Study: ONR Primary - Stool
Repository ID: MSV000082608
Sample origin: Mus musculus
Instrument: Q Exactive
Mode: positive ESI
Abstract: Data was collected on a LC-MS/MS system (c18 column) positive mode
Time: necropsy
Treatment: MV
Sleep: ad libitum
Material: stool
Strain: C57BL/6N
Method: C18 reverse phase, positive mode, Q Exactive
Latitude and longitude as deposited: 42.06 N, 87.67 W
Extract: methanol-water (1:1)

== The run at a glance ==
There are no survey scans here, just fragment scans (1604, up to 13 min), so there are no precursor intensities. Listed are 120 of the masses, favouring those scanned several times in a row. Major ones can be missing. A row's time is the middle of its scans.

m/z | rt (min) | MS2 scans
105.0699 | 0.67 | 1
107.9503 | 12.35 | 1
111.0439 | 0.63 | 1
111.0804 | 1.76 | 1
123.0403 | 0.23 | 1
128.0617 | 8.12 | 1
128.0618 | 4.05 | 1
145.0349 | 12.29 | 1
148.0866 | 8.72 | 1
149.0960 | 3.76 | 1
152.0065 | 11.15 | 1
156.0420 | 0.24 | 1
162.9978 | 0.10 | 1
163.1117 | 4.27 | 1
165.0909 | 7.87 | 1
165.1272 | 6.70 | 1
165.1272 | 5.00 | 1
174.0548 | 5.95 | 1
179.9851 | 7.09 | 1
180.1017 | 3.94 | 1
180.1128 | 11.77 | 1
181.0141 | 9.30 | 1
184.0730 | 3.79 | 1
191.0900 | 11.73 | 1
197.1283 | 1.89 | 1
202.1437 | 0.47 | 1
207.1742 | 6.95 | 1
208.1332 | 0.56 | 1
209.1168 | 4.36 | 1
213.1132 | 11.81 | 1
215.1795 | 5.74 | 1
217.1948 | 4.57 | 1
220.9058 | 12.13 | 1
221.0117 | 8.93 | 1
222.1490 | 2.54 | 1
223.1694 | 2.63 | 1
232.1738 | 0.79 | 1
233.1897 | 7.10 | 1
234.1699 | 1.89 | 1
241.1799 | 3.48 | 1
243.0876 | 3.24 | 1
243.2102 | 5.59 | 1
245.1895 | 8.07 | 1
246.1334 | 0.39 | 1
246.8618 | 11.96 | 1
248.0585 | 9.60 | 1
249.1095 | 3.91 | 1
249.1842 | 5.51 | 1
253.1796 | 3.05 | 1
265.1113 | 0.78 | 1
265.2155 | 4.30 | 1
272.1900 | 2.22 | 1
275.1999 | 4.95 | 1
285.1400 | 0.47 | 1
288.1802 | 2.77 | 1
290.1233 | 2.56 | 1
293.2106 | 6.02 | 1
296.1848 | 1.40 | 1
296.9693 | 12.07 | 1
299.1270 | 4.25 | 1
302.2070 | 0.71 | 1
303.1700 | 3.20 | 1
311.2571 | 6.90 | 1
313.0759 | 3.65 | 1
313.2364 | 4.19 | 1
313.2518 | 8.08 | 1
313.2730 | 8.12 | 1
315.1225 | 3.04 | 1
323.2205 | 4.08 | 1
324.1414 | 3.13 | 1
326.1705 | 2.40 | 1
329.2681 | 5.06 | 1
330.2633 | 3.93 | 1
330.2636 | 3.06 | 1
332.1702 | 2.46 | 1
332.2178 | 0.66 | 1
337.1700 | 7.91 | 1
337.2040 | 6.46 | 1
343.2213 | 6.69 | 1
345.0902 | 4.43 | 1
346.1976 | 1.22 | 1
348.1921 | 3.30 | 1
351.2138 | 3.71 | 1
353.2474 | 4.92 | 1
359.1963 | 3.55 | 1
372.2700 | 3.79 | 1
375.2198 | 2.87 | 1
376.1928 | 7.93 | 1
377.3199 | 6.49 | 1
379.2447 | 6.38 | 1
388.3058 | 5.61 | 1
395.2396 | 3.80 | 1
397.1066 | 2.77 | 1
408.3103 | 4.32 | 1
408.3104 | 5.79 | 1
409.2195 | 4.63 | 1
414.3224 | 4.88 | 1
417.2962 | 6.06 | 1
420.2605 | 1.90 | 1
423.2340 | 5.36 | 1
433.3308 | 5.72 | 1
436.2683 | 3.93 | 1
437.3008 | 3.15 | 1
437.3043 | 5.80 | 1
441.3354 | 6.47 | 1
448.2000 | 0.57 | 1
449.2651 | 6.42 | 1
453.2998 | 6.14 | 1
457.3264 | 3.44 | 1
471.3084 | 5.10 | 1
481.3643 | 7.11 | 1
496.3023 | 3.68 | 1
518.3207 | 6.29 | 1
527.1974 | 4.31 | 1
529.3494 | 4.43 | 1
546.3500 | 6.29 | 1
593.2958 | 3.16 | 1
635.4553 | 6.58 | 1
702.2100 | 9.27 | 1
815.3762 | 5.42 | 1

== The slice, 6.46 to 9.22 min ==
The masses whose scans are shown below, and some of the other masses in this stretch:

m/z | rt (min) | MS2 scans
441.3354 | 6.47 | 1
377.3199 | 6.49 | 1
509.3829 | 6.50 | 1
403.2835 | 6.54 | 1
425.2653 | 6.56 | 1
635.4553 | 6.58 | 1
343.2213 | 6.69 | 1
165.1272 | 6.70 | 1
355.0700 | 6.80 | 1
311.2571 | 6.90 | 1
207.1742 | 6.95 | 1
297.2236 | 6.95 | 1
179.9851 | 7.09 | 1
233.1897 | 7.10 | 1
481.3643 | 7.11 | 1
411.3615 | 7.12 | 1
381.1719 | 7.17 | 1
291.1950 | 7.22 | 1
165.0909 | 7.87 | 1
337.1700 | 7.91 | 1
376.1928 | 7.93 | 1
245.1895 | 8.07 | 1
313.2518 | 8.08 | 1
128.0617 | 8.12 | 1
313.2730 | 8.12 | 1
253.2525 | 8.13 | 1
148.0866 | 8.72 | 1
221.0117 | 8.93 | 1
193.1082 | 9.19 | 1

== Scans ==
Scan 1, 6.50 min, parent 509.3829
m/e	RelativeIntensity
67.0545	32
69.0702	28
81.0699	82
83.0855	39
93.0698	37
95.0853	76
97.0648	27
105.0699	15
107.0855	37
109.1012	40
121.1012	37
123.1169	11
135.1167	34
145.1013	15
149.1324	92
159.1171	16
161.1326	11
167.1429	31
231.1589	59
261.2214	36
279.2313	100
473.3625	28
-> Composition C30H53O6+; not identified further. Confidence 0.99.
Fragment ions: 473.3625: C30H49O4+ (2 H2O lost); 279.2313: C18H31O2+; 261.2214: C18H29O+; 231.1589: C12H23O4+; 167.1429: C11H19O+; 161.1326: C12H17+; 159.1171: C12H15+; 149.1324: C11H17+; 145.1013: C11H13+; 135.1167: C10H15+; 123.1169: C9H15+; 121.1012: C9H13+; 109.1012: C8H13+; 107.0855: C8H11+; 105.0699: C8H9+; 97.0648: C6H9O+; 95.0853: C7H11+; 93.0698: C7H9+; 83.0855: C6H11+; 81.0699: C6H9+; 69.0702: C5H9+; 67.0545: C5H7+

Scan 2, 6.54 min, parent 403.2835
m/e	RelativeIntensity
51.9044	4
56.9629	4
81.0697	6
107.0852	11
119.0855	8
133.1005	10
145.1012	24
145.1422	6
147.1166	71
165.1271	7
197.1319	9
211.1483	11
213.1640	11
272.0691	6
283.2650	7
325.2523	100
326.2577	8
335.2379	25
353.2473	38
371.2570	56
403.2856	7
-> C25H39O4+; most likely C25H38O4 as [M+H]+. No structure assigned. Confidence 0.95. Likely class: Steroids and steroid derivatives.
Structure candidates for C25H38O4 [M+H]+, most likely first: COC(=O)CCC(C)C1CCC2C3CCC4CC(=O)CCC4(C)C3CC(=O)C12C: 0.27; COC(=O)CCC(C)C1CCC2C3CCC4CC5CCC4(C)C3(O5)C(=O)CC12C: 0.05; COC(=O)CCC(C)C1CCC2C3C(=O)CC4CCCCC4(C)C3C(=O)CC12C: 0.03; none of these: 0.65
Fragment ions: 403.2856: C25H39O4+ precursor; 371.2570: C24H35O3+ (CH4O lost); 353.2473: C24H33O2+; 335.2379: C24H31O+; 325.2523: C23H33O+ (C2H6O3 lost); 213.1640: C16H21+ (C9H18O4 lost); 211.1483: C16H19+ (C9H20O4 lost); 197.1319: C15H17+; 165.1271: C11H17O+; 147.1166: C11H15+; 145.1012: C11H13+; 133.1005: C10H13+; 119.0855: C9H11+; 107.0852: C8H11+; 81.0697: C6H9+

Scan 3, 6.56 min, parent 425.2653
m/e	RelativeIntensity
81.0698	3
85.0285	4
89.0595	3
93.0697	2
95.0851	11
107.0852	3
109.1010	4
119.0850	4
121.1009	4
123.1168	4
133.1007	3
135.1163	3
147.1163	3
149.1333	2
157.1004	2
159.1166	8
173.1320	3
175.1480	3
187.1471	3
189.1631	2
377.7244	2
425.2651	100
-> Comes out with scan 2, and together they fit one molecule, C25H38O4, as [M+H]+ there and [M+Na]+ here. So this ion is probably C25H38NaO4+.
Fragment ions: 425.2651: C25H38NaO4+ precursor; 189.1631: C14H21+; 187.1471: C14H19+; 175.1480: C13H19+; 173.1320: C13H17+; 159.1166: C12H15+; 157.1004: C12H13+; 149.1333: C11H17+; 147.1163: C11H15+; 135.1163: C10H15+; 133.1007: C10H13+; 123.1168: C9H15+; 121.1009: C9H13+; 119.0850: C9H11+; 109.1010: C8H13+; 107.0852: C8H11+; 95.0851: C7H11+; 93.0697: C7H9+; 85.0285: C4H5O2+; 81.0698: C6H9+

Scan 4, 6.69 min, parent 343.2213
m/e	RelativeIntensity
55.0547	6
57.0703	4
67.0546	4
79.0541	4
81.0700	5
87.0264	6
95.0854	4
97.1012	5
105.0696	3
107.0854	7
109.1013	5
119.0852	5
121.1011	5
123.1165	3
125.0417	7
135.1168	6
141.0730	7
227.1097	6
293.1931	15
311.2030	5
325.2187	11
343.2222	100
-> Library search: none. No formula scored well. Low-mass fragments fit 135.1168 C10H15+, 123.1165 C9H15+, 121.1011 C9H13+, 119.0852 C9H11+, 109.1013 C8H13+, 107.0854 C8H11+, 105.0696 C8H9+, 97.1012 C7H13+, 95.0854 C7H11+, 81.0700 C6H9+, 79.0541 C6H7+, 67.0546 C5H7+, 57.0703 C4H9+, 55.0547 C4H7+.

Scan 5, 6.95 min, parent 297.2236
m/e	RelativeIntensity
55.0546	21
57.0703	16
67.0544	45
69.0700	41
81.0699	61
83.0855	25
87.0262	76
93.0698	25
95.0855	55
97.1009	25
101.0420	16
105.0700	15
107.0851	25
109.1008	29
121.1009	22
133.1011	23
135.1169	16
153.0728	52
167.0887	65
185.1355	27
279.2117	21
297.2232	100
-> Level 4: C18H32OS | [M+H]+.
Fragment ions: 297.2232: C18H33OS+ precursor; 185.1355: C11H21S+ (C7H12O lost); 167.0887: C10H15S+ (C8H18O lost); 153.0728: C9H13S+ (C9H20O lost); 135.1169: C10H15+ (C8H18OS lost); 133.1011: C10H13+; 121.1009: C9H13+ (C9H20OS lost); 109.1008: C8H13+ (C10H20OS lost); 107.0851: C8H11+ (C10H22OS lost); 105.0700: C8H9+; 101.0420: C5H9S+ (C13H24O lost); 97.1009: C7H13+; 95.0855: C7H11+; 93.0698: C7H9+; 87.0262: C4H7S+; 83.0855: C6H11+; 81.0699: C6H9+; 69.0700: C5H9+; 67.0544: C5H7+; 57.0703: C4H9+; 55.0546: C4H7+

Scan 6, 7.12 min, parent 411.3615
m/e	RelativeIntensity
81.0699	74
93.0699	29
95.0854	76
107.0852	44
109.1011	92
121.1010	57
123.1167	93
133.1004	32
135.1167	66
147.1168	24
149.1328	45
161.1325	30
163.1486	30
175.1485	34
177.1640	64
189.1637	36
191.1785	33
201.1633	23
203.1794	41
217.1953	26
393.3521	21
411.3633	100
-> Level 3: related to the [M+H-H2O]+ ion of Ursolic acid, CC1CCC2(C(=O)O)CCC3(C)C(=CCC4C5(C)CCC(O)C(C)(C)C5CCC43C)C2C1C, with -CO (-27.9949 Da). That gives C29H47O+. Treat the relationship as a lead only.
Fragment ions: 411.3633: C29H47O+ precursor; 393.3521: C29H45+ (H2O lost); 217.1953: C16H25+ (C13H22O lost); 203.1794: C15H23+; 201.1633: C15H21+; 191.1785: C14H23+; 189.1637: C14H21+; 177.1640: C13H21+; 175.1485: C13H19+; 163.1486: C12H19+; 161.1325: C12H17+; 149.1328: C11H17+; 147.1168: C11H15+; 135.1167: C10H15+; 133.1004: C10H13+; 123.1167: C9H15+; 121.1010: C9H13+; 109.1011: C8H13+; 107.0852: C8H11+; 95.0854: C7H11+; 93.0699: C7H9+; 81.0699: C6H9+

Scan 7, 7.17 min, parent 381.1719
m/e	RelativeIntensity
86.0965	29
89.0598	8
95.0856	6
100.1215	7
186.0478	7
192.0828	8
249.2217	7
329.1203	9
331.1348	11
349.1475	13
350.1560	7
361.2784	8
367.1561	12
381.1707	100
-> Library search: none. No formula scored well. Low-mass fragments fit 95.0856 C7H11+, 89.0598 C4H9O2+, 86.0965 C5H12N+. Commonly read as 89.0598 (polyethylene glycol unit), 86.0965 (leucine or isoleucine immonium), though other structures fit.

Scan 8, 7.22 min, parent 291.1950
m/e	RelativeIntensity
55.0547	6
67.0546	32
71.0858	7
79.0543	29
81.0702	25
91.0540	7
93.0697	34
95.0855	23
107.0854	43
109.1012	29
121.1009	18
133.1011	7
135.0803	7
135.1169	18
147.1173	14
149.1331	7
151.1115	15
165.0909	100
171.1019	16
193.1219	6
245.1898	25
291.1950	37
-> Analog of FA 18:4; mass difference +13.9793, +O -H2. So [M+H]+ of C18H26O3. The scaffold is a hypothesis.
Fragment ions: 291.1950: C18H27O3+ precursor; 165.0909: C10H13O2+ (C8H14O lost); 151.1115: C10H15O+ (C8H12O2 lost); 149.1331: C11H17+ (C7H10O3 lost); 147.1173: C11H15+ (C7H12O3 lost); 135.1169: C10H15+ (C8H12O3 lost); 135.0803: C9H11O+ (C9H16O2 lost); 133.1011: C10H13+ (C8H14O3 lost); 121.1009: C9H13+ (C9H14O3 lost); 109.1012: C8H13+ (C10H14O3 lost); 107.0854: C8H11+ (C10H16O3 lost); 95.0855: C7H11+ (C11H16O3 lost); 93.0697: C7H9+ (C11H18O3 lost); 91.0540: C7H7+; 81.0702: C6H9+; 79.0543: C6H7+; 71.0858: C5H11+; 67.0546: C5H7+; 55.0547: C4H7+

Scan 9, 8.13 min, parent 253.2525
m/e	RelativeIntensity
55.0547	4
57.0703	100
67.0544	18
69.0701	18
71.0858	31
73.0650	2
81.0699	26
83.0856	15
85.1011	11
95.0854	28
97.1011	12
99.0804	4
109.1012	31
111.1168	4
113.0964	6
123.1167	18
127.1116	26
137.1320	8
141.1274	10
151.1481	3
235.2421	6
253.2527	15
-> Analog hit: stearic acid | CCCCCCCCCCCCCCCCCC(=O)O | [M+H-H2O]+ | delta -14.0157 | -CH2. Ion formula C17H33O+. Treat the relationship as a lead only.
Fragment ions: 253.2527: C17H33O+ precursor; 235.2421: C17H31+ (H2O lost); 151.1481: C11H19+ (C6H14O lost); 137.1320: C10H17+ (C7H16O lost); 123.1167: C9H15+ (C8H18O lost); 111.1168: C8H15+ (C9H18O lost); 109.1012: C8H13+ (C9H20O lost); 99.0804: C6H11O+ (C11H22 lost); 97.1011: C7H13+ (C10H20O lost); 95.0854: C7H11+ (C10H22O lost); 85.1011: C6H13+ (C11H20O lost); 83.0856: C6H11+ (C11H22O lost); 81.0699: C6H9+ (C11H24O lost); 71.0858: C5H11+ (C12H22O lost); 69.0701: C5H9+ (C12H24O lost); 67.0544: C5H7+ (C12H26O lost); 57.0703: C4H9+ (C13H24O lost); 55.0547: C4H7+ (C13H26O lost)

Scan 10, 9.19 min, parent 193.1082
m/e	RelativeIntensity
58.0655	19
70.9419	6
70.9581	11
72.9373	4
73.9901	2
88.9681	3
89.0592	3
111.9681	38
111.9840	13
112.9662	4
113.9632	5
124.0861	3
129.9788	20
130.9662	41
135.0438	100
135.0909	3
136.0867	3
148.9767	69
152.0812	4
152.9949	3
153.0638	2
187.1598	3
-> Best ion formula, uncertain: C9H13N4O+. This ion alone may not settle the call. Much of the strong signal is not assigned to this ion.

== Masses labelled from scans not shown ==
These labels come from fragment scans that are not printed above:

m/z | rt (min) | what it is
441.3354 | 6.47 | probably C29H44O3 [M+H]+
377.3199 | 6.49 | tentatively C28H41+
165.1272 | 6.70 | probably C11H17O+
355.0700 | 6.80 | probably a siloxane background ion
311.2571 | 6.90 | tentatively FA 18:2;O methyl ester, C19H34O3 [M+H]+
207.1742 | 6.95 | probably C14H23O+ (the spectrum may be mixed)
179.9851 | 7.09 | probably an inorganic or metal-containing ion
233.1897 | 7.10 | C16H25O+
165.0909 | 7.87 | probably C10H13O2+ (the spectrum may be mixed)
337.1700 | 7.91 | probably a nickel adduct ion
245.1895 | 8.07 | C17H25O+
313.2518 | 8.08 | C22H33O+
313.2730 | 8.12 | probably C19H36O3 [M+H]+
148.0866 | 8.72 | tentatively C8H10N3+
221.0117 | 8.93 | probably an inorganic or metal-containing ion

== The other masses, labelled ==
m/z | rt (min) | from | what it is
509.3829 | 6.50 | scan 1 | C30H53O6+
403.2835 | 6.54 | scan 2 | probably C25H38O4 [M+H]+
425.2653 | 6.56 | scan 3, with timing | probably [M+Na]+ of the molecule that gives 403.2835 (C25H38O4)
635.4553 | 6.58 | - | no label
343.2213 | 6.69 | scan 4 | no label
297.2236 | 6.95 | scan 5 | probably C18H32OS [M+H]+
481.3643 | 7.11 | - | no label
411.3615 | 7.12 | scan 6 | C29H47O+
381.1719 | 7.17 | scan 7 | no label
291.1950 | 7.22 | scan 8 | probably C18H26O3 [M+H]+
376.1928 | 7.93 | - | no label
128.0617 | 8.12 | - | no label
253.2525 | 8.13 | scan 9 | C17H33O+
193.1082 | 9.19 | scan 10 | tentatively C9H13N4O+ (the spectrum may be mixed)

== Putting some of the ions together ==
- At 6.54 min, 2 masses probably come from one molecule, C25H38O4: 403.2835 [M+H]+ and 425.2653 [M+Na]+.